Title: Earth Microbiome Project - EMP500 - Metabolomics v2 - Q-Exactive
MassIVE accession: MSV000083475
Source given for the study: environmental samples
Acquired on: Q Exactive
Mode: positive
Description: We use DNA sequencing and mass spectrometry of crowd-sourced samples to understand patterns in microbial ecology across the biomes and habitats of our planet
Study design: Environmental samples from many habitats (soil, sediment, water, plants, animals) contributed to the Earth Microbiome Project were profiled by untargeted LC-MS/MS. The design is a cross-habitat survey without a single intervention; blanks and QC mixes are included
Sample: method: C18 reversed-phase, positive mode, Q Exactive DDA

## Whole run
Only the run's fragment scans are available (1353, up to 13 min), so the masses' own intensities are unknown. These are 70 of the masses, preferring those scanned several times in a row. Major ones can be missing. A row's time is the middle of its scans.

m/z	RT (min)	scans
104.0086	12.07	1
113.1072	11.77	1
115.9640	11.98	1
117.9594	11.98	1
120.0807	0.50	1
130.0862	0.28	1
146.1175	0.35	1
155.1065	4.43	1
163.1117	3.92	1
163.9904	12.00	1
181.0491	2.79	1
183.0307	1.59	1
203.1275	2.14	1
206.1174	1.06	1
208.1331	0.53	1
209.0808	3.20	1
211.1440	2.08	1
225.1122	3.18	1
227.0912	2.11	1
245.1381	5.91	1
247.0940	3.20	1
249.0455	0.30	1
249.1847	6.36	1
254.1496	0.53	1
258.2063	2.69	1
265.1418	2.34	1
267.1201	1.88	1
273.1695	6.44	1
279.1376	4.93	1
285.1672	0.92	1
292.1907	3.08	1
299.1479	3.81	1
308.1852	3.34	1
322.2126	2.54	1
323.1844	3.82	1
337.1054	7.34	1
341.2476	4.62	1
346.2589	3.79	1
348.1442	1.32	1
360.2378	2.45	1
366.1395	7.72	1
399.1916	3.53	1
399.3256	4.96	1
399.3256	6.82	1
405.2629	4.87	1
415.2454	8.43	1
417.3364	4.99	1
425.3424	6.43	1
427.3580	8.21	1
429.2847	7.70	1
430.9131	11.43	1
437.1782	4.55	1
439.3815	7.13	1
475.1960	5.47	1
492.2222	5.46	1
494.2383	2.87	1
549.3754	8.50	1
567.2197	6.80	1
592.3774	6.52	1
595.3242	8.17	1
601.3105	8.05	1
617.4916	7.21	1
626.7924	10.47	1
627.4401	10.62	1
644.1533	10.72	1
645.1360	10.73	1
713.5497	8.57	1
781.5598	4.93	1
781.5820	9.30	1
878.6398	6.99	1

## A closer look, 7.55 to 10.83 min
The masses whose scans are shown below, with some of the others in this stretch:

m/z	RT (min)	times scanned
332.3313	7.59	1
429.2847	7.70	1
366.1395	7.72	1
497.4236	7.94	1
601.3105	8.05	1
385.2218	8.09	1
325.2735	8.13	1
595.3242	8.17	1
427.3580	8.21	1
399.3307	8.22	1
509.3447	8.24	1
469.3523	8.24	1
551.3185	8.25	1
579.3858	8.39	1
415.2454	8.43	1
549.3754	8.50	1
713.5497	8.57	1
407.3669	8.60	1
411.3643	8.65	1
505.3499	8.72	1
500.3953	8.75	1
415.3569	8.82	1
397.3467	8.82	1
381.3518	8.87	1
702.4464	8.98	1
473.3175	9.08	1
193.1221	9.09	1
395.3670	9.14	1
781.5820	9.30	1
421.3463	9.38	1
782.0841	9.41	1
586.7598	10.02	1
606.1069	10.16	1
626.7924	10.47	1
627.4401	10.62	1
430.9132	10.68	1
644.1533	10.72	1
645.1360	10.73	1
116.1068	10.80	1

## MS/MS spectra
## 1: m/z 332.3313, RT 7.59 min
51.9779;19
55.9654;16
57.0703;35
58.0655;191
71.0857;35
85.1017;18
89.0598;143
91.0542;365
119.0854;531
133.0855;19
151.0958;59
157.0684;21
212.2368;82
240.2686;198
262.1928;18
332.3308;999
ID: Ion formula probably C23H42N+. (p = 0.79).
Annotated peaks:
- m/z 57.0703 C4H9+
- m/z 58.0655 C3H8N+
- m/z 71.0857 C5H11+
- m/z 91.0542 C7H7+
- m/z 119.0854 C9H11+
- m/z 212.2368 C14H30N+ (C9H12 lost)
- m/z 240.2686 C16H34N+ (C7H8 lost)
- m/z 332.3308 precursor
Possible structures for C23H42N [M]+ (probability):
- 0.27 dodecyl-[(4-ethylphenyl)methyl]-dimethylazanium, CCCCCCCCCCCC[N+](C)(C)Cc1ccc(CC)cc1
- 0.08 Benzyl-dimethyl-tetradecylammonium, CCCCCCCCCCCCCC[N+](C)(C)Cc1ccccc1
- 0.06 dodecyl-dimethyl-(1-phenylpropan-2-yl)azanium, CCCCCCCCCCCC[N+](C)(C)C(C)Cc1ccccc1
- 0.59 none of these

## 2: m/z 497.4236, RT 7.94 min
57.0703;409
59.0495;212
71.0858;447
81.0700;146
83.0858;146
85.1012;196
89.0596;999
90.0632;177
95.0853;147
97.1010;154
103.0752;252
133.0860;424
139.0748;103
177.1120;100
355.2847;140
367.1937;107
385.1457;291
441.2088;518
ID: By mass alone: 133.0860 C6H13O3+, 103.0752 C5H11O2+, 97.1010 C7H13+, 95.0853 C7H11+, 89.0596 C4H9O2+, 85.1012 C6H13+, 83.0858 C6H11+, 81.0700 C6H9+, 71.0858 C5H11+, 59.0495 C3H7O+, 57.0703 C4H9+. Often a marker: 133.0860 (polyethylene glycol unit), 89.0596 (polyethylene glycol unit); isomers are possible.

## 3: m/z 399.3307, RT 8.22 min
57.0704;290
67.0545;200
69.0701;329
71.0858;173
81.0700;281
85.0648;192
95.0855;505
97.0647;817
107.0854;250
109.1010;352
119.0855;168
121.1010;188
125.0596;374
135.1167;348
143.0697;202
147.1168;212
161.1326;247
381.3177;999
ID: By mass alone: 161.1326 C12H17+, 147.1168 C11H15+, 143.0697 C7H11O3+, 135.1167 C10H15+, 125.0596 C7H9O2+, 121.1010 C9H13+, 119.0855 C9H11+, 109.1010 C8H13+, 107.0854 C8H11+, 97.0647 C6H9O+, 95.0855 C7H11+, 85.0648 C5H9O+, 81.0700 C6H9+, 71.0858 C5H11+, 69.0701 C5H9+, 67.0545 C5H7+, 57.0704 C4H9+.

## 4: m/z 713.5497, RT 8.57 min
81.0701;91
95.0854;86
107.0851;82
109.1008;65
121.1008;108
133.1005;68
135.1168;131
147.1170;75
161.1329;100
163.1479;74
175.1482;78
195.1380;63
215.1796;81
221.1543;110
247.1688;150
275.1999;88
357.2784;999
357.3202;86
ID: Possibly a dimer of the ion at 357.2784. Ranked ion formulas (unconfirmed): C48H73O4+ 0.53. If right, neutral C48H72O4, [M+H]+. Assuming C48H73O4+: fragments: 357.2784 C24H37O2+, 275.1999 C18H27O2+, 247.1688 C16H23O2+, 221.1543 C14H21O2+, 215.1796 C16H23+, 195.1380 C12H19O2+, 175.1482 C13H19+, 163.1479 C12H19+, 161.1329 C12H17+, 147.1170 C11H15+, 135.1168 C10H15+, 133.1005 C10H13+, 121.1008 C9H13+, 109.1008 C8H13+, 107.0851 C8H11+, 95.0854 C7H11+, 81.0701 C6H9+.

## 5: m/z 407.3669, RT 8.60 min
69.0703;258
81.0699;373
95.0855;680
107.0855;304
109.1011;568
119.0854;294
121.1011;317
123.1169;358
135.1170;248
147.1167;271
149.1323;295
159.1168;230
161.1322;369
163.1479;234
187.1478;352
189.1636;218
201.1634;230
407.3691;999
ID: The ion is C30H47+. (p = 0.97).
Annotated peaks:
- m/z 69.0703 C5H9+
- m/z 81.0699 C6H9+
- m/z 95.0855 C7H11+
- m/z 107.0855 C8H11+
- m/z 109.1011 C8H13+
- m/z 119.0854 C9H11+
- m/z 121.1011 C9H13+
- m/z 123.1169 C9H15+
- m/z 135.1170 C10H15+
- m/z 147.1167 C11H15+
- m/z 149.1323 C11H17+
- m/z 159.1168 C12H15+
- m/z 161.1322 C12H17+
- m/z 163.1479 C12H19+
- m/z 187.1478 C14H19+
- m/z 189.1636 C14H21+
- m/z 201.1634 C15H21+
- m/z 407.3691 precursor

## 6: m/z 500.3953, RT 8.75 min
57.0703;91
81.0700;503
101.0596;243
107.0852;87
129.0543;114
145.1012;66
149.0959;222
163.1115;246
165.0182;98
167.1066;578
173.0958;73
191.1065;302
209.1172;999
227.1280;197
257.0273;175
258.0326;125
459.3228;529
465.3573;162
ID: C28H54NO6+; most likely C28H50O6 as [M+NH4]+. No structure assigned. (p = 0.90).
Annotated peaks:
- m/z 57.0703 C4H9+
- m/z 81.0700 C6H9+
- m/z 101.0596 C5H9O2+
- m/z 107.0852 C8H11+
- m/z 129.0543 C6H9O3+
- m/z 145.1012 C11H13+
- m/z 149.0959 C10H13O+
- m/z 163.1115 C11H15O+
- m/z 165.0182 C8H5O4+
- m/z 167.1066 C10H15O2+
- m/z 173.0958 C12H13O+
- m/z 191.1065 C12H15O2+
- m/z 209.1172 C12H17O3+
- m/z 227.1280 C12H19O4+
- m/z 465.3573 C28H49O5+ (H2O + NH3 lost)

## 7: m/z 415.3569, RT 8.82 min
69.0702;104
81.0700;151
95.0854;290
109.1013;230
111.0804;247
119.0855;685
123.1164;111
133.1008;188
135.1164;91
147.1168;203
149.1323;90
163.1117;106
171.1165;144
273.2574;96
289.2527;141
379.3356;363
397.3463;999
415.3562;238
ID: C28H47O2+; most likely C28H46O2 as [M+H]+. No structure assigned. (p = 0.86). Likely class: Steroids and steroid derivatives.
Annotated peaks:
- m/z 69.0702 C5H9+
- m/z 81.0700 C6H9+
- m/z 95.0854 C7H11+
- m/z 109.1013 C8H13+
- m/z 111.0804 C7H11O+
- m/z 119.0855 C9H11+
- m/z 123.1164 C9H15+
- m/z 133.1008 C10H13+
- m/z 135.1164 C10H15+
- m/z 147.1168 C11H15+
- m/z 149.1323 C11H17+
- m/z 163.1117 C11H15O+
- m/z 171.1165 C13H15+
- m/z 273.2574 C20H33+ (C8H14O2 lost)
- m/z 289.2527 C20H33O+ (C8H14O lost)
- m/z 379.3356 C28H43+ (2 H2O lost)
- m/z 397.3463 C28H45O+ (H2O lost)
- m/z 415.3562 precursor

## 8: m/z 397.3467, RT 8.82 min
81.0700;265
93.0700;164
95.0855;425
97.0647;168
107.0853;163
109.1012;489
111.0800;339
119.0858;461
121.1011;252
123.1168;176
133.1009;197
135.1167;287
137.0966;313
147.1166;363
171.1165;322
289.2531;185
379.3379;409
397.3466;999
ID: Elutes with scan 7, and together they fit one molecule, C28H46O2, as [M+H]+ there and [M+H-H2O]+ here. That would make the ion C28H45O+.
Annotated peaks:
- m/z 81.0700 C6H9+
- m/z 93.0700 C7H9+
- m/z 95.0855 C7H11+
- m/z 97.0647 C6H9O+
- m/z 107.0853 C8H11+
- m/z 109.1012 C8H13+
- m/z 111.0800 C7H11O+
- m/z 119.0858 C9H11+
- m/z 121.1011 C9H13+
- m/z 123.1168 C9H15+
- m/z 133.1009 C10H13+
- m/z 135.1167 C10H15+
- m/z 137.0966 C9H13O+
- m/z 147.1166 C11H15+
- m/z 171.1165 C13H15+
- m/z 289.2531 C20H33O+ (C8H12 lost)
- m/z 397.3466 precursor

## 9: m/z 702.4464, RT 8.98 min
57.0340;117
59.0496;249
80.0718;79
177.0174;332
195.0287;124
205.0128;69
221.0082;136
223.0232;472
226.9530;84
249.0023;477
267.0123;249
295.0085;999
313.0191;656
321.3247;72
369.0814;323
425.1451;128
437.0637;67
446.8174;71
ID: By mass alone: 59.0496 C3H7O+, 57.0340 C3H5O+.

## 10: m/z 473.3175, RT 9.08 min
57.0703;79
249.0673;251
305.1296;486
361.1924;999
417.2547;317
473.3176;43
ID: C29H46O3P+; most likely C29H45O3P as [M+H]+. No structure assigned. (p = 0.92). Likely class: Benzene and substituted derivatives.
Annotated peaks:
- m/z 57.0703 C4H9+
- m/z 249.0673 C13H14O3P+
- m/z 305.1296 C17H22O3P+ (C12H24 lost)
- m/z 361.1924 C21H30O3P+ (C8H16 lost)
- m/z 417.2547 C25H38O3P+ (C4H8 lost)
- m/z 473.3176 precursor
Possible structures for C29H45O3P [M+H]+ (probability):
- 0.25 CC(C)(C)c1ccc(OP(C)(=O)Oc2ccc(C(C)(C)C)cc2C(C)(C)C)c(C(C)(C)C)c1
- 0.14 bis(2,4-ditert-butylphenyl) methyl phosphite, COP(Oc1ccc(C(C)(C)C)cc1C(C)(C)C)Oc1ccc(C(C)(C)C)cc1C(C)(C)C
- 0.11 Cc1cc(C(C)(C)C)c(OP(O)Oc2ccc(C(C)(C)C)cc2C(C)(C)C)c(C(C)(C)C)c1
- 0.50 none of these

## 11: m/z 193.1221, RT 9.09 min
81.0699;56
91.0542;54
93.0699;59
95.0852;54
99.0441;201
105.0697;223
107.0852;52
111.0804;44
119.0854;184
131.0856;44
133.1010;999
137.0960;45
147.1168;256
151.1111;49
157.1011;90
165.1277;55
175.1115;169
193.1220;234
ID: The ion is C12H17O2+. (p = 1.00).
Annotated peaks:
- m/z 81.0699 C6H9+ (C6H8O2 lost)
- m/z 91.0542 C7H7+ (C5H10O2 lost)
- m/z 93.0699 C7H9+ (C5H8O2 lost)
- m/z 95.0852 C7H11+ (C5H6O2 lost)
- m/z 99.0441 C5H7O2+ (C7H10 lost)
- m/z 105.0697 C8H9+ (C4H8O2 lost)
- m/z 107.0852 C8H11+ (C4H6O2 lost)
- m/z 111.0804 C7H11O+ (C5H6O lost)
- m/z 119.0854 C9H11+ (C3H6O2 lost)
- m/z 131.0856 C10H11+ (C2H6O2 lost)
- m/z 133.1010 C10H13+ (C2H4O2 lost)
- m/z 137.0960 C9H13O+ (C3H4O lost)
- m/z 147.1168 C11H15+ (CH2O2 lost)
- m/z 151.1111 C10H15O+ (C2H2O lost)
- m/z 157.1011 C12H13+ (2 H2O lost)
- m/z 165.1277 C11H17O+ (CO lost)
- m/z 175.1115 C12H15O+ (H2O lost)
- m/z 193.1220 precursor

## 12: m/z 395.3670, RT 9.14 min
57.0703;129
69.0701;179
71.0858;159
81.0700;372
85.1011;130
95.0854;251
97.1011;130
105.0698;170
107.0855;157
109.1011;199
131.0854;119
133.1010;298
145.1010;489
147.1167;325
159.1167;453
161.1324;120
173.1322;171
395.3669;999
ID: The ion is C29H47+. (p = 0.99). Likely class: Steroids and steroid derivatives.
Annotated peaks:
- m/z 57.0703 C4H9+
- m/z 69.0701 C5H9+
- m/z 71.0858 C5H11+
- m/z 81.0700 C6H9+
- m/z 85.1011 C6H13+
- m/z 95.0854 C7H11+
- m/z 97.1011 C7H13+
- m/z 105.0698 C8H9+
- m/z 107.0855 C8H11+
- m/z 109.1011 C8H13+
- m/z 131.0854 C10H11+
- m/z 133.1010 C10H13+
- m/z 145.1010 C11H13+
- m/z 147.1167 C11H15+
- m/z 159.1167 C12H15+
- m/z 161.1324 C12H17+
- m/z 173.1322 C13H17+
- m/z 395.3669 precursor

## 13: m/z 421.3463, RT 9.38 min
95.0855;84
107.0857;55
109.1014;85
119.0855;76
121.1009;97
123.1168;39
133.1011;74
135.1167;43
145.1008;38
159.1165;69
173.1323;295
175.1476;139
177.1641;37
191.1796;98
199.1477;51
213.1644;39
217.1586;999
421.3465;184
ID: The ion is C30H45O+. (p = 0.99). Likely class: Prenol lipids.
Annotated peaks:
- m/z 95.0855 C7H11+
- m/z 107.0857 C8H11+
- m/z 109.1014 C8H13+
- m/z 119.0855 C9H11+
- m/z 121.1009 C9H13+
- m/z 133.1011 C10H13+
- m/z 135.1167 C10H15+
- m/z 159.1165 C12H15+
- m/z 173.1323 C13H17+
- m/z 175.1476 C13H19+
- m/z 191.1796 C14H23+
- m/z 199.1477 C15H19+
- m/z 217.1586 C15H21O+
- m/z 421.3465 precursor

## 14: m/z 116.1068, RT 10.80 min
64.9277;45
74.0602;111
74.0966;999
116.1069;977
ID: The ion is C6H14NO+. (p = 0.99). Likely class: Carboxylic acids and derivatives.
Annotated peaks:
- m/z 74.0602 C3H8NO+ (C3H6 lost)
- m/z 74.0966 C4H12N+ (C2H2O lost)
- m/z 116.1069 precursor

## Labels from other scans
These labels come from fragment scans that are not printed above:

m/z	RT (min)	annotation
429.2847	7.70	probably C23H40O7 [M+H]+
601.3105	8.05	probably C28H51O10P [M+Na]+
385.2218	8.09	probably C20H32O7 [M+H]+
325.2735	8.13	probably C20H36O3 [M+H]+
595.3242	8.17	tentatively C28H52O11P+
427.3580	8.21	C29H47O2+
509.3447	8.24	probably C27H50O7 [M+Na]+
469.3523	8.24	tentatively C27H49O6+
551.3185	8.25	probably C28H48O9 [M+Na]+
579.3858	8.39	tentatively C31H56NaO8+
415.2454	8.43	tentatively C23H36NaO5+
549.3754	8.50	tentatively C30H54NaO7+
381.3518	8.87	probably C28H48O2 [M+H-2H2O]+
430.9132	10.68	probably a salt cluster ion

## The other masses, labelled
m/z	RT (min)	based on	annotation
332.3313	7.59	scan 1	tentatively C23H42N+
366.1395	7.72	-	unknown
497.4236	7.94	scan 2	unknown
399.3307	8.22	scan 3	unknown
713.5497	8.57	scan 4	unknown
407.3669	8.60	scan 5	C30H47+
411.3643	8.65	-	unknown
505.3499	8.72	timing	probably [M+Na]+ of the molecule that gives 500.3953 (C28H50O6)
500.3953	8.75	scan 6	probably C28H50O6 [M+NH4]+
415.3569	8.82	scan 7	probably C28H46O2 [M+H]+
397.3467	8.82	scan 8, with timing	probably [M+H-H2O]+ of the molecule that gives 415.3569 (C28H46O2)
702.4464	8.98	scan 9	unknown
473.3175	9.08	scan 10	probably C29H45O3P [M+H]+
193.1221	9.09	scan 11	C12H17O2+
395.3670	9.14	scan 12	C29H47+
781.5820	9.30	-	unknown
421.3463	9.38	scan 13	C30H45O+
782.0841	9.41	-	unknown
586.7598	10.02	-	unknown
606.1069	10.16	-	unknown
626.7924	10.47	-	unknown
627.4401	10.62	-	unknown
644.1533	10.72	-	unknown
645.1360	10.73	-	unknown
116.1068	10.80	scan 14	C6H14NO+

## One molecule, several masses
- At 8.75 min, 2 masses probably come from one molecule, C28H50O6: 500.3953 [M+NH4]+ and 505.3499 [M+Na]+.
- At 8.82 min, 2 masses probably come from one molecule, C28H46O2: 415.3569 [M+H]+ and 397.3467 [M+H-H2O]+.